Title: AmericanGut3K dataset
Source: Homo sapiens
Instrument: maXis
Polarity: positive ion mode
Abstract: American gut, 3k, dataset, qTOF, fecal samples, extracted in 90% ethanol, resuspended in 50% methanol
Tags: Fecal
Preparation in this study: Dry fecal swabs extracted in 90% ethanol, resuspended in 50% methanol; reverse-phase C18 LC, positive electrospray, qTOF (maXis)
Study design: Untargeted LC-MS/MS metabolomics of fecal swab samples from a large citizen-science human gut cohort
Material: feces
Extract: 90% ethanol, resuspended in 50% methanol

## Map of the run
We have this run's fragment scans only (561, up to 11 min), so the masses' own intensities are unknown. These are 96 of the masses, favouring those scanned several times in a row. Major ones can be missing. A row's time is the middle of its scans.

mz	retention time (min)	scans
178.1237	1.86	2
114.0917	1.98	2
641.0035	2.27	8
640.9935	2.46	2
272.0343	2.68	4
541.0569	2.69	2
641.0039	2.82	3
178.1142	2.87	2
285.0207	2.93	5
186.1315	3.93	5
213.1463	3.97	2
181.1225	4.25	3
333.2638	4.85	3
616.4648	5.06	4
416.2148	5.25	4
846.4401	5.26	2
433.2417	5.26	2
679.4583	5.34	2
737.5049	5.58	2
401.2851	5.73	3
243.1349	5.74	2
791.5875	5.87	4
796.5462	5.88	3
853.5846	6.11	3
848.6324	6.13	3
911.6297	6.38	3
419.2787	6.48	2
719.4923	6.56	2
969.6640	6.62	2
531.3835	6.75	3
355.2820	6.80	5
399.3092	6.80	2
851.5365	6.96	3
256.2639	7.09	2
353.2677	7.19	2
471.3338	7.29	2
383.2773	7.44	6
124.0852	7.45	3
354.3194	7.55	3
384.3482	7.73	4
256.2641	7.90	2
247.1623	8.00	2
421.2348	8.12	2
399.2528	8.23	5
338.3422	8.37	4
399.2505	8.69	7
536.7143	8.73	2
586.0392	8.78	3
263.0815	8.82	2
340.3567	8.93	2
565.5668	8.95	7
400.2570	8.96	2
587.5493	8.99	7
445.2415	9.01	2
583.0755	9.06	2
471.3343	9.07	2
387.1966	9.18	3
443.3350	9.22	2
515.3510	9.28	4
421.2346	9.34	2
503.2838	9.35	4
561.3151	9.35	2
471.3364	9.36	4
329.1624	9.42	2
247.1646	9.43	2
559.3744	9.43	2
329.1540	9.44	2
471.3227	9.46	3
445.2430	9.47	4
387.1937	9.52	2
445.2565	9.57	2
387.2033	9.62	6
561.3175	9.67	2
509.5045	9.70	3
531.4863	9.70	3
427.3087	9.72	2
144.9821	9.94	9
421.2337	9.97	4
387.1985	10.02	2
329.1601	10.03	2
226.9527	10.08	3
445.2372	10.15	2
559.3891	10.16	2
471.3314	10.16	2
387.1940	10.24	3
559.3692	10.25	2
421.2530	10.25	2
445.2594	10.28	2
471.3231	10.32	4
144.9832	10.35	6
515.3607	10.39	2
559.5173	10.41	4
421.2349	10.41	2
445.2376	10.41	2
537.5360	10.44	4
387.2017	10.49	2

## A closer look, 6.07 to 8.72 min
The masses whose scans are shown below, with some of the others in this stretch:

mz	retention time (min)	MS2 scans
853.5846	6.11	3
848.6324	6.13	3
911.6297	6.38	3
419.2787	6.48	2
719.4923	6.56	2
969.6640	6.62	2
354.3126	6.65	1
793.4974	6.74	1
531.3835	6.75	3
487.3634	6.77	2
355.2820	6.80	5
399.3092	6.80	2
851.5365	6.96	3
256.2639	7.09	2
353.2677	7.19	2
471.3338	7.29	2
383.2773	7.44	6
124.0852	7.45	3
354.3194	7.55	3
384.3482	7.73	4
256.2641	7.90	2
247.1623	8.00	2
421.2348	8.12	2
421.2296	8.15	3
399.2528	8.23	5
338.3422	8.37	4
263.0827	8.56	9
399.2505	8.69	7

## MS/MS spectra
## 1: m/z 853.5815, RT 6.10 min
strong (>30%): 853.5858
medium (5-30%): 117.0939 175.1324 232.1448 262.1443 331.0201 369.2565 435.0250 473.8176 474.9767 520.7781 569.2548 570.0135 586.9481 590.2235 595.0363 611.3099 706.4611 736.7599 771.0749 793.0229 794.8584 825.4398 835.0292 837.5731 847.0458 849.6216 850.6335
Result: Tentative composition C42H86NaO15+. This ion alone may not settle the call.

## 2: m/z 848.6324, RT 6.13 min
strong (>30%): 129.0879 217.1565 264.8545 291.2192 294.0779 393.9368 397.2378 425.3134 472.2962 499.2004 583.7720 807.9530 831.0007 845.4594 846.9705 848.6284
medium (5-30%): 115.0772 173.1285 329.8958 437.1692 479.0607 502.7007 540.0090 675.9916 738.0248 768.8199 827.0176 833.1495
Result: Tentative composition C42H90NO15+. A better scan would help confirm this. Some main peaks are unassigned, so the spectrum may be mixed.

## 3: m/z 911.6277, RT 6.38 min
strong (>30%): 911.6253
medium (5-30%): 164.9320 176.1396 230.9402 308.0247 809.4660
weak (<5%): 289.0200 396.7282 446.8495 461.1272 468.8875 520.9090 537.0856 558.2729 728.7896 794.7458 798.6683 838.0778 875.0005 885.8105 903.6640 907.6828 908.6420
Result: Tentative composition C45H92NaO16+. This ion alone may not settle the call.

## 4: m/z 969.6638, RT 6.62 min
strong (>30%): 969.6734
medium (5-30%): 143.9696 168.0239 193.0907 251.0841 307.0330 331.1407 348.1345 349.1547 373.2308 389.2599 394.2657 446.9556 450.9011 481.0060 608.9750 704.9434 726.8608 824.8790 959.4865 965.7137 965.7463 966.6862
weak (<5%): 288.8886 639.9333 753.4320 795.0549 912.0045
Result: Tentative composition C48H98NaO17+. This ion alone may not settle the call.

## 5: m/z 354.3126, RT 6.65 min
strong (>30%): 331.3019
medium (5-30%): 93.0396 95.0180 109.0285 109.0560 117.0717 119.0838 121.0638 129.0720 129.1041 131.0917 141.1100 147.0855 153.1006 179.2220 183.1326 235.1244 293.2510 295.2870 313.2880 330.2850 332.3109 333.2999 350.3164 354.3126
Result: Ion formula C23H41NNa+; adduct and structure open. This ion alone may not settle the call. Some main peaks are unassigned, so the spectrum may be mixed.

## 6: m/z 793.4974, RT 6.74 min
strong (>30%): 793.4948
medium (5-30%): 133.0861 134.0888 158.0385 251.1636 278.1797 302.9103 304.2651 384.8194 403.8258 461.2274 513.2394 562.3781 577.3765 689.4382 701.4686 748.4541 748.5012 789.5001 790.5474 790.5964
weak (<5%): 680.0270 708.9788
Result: Tentative composition C38H74NaO15+. This ion alone may not settle the call.

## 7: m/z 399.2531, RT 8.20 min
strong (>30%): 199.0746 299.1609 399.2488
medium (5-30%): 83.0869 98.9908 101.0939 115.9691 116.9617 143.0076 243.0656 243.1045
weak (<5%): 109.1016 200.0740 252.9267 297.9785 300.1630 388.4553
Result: [M+H]+, C18H39O7P, P(=O)(OCCOCCCC)(OCCOCCCC)OCCOCCCC, Tri(butoxyethyl)phosphate [level 2] The isomer CCCCOC(C)OP(=O)(OC(C)OCCCC)OC(C)OCCCC fits about as well. (Organic acids and derivatives > Organic phosphoric acids and derivatives).
Peak formulas, by exact mass:
  299.1609: C12H28O6P+ (loss of C6H12O)
  399.2488: C18H40O7P+ (precursor)

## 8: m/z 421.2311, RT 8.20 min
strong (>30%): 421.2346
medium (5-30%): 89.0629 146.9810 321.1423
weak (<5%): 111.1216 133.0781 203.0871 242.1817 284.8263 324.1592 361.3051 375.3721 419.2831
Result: Likely Tri(butoxyethyl)phosphate, CCCCOCCOP(=O)(OCCOCCCC)OCCOCCCC or a close isomer (C18H39O7P, [M+Na]+).

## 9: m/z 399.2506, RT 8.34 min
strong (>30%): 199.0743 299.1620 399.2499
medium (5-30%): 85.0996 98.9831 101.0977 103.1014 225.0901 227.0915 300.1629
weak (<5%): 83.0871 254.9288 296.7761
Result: C18H39O7P, seen as [M+H]+. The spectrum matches Tri(butoxyethyl)phosphate, C(CCC)OCCOP(=O)(OCCOCCCC)OCCOCCCC (MSI level 2). No standard was run, so an isomer is possible. (Organic acids and derivatives / Organic phosphoric acids and derivatives).
Peak formulas, by exact mass:
  98.9831: H4O4P+
  299.1620: C12H28O6P+ (*OP(=O)(OCCOCCCC)OCCOCCCC)
  399.2499: C18H40O7P+ (precursor)

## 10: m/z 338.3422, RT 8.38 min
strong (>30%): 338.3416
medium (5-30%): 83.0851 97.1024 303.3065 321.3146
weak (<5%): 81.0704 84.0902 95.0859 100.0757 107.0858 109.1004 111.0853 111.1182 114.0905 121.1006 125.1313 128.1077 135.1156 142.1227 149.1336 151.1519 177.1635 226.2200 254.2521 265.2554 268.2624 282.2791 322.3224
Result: Likely formula C22H43NO ([M+H]+, ion C22H44NO+). Estimated probability 0.97. Likely class: Fatty Acyls.
Peak formulas, by exact mass:
  81.0704: C6H9+
  83.0851: C6H11+
  95.0859: C7H11+
  100.0757: C5H10NO+
  107.0858: C8H11+
  109.1004: C8H13+
  114.0905: C6H12NO+
  121.1006: C9H13+
  125.1313: C9H17+
  128.1077: C7H14NO+
  135.1156: C10H15+
  142.1227: C8H16NO+ (loss of C14H28)
  177.1635: C13H21+
  268.2624: C17H34NO+ (loss of C5H10)
  282.2791: C18H36NO+ (loss of C4H8)
  321.3146: C22H41O+ (loss of NH3)
  338.3416: C22H44NO+ (precursor)

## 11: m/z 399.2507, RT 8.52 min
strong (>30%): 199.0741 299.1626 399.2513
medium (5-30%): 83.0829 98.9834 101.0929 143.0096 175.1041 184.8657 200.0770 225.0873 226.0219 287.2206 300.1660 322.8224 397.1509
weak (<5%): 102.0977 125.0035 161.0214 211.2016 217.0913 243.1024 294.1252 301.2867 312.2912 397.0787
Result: Ion formula C18H40O7P+; adduct and structure open. A better scan would help confirm this.

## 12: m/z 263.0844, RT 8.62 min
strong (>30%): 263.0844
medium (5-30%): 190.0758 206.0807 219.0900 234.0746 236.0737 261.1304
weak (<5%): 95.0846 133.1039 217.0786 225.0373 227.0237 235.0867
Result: Mass differences fit HCN to 236.0737, CH2O2 to 217.0786. Low-mass fragments fit 95.0846 C7H11+.

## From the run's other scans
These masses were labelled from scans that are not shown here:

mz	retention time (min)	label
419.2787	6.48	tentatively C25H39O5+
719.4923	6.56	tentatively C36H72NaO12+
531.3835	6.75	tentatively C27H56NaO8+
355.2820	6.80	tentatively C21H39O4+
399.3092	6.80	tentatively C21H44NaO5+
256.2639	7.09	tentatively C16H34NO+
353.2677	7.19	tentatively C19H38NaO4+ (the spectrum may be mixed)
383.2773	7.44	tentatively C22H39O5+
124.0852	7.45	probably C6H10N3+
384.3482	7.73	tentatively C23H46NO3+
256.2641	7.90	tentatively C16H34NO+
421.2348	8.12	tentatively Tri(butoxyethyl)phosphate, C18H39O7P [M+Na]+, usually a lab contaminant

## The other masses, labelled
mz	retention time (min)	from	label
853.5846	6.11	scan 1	tentatively C42H86NaO15+
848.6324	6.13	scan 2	tentatively C42H90NO15+ (the spectrum may be mixed)
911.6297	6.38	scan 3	tentatively C45H92NaO16+
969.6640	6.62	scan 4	tentatively C48H98NaO17+
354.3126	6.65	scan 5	probably C23H41NNa+ (the spectrum may be mixed)
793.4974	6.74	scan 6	tentatively C38H74NaO15+
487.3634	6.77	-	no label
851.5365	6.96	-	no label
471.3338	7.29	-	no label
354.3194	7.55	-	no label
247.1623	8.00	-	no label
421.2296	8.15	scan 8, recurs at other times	likely Tri(butoxyethyl)phosphate or an isomer, C18H39O7P [M+Na]+, usually a lab contaminant (perhaps background, or a peak's tail)
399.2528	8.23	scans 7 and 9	putatively Tri(butoxyethyl)phosphate or an isomer, C18H39O7P [M+H]+, usually a lab contaminant
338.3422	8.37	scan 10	probably C22H43NO [M+H]+
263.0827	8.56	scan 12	no label
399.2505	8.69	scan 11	probably C18H40O7P+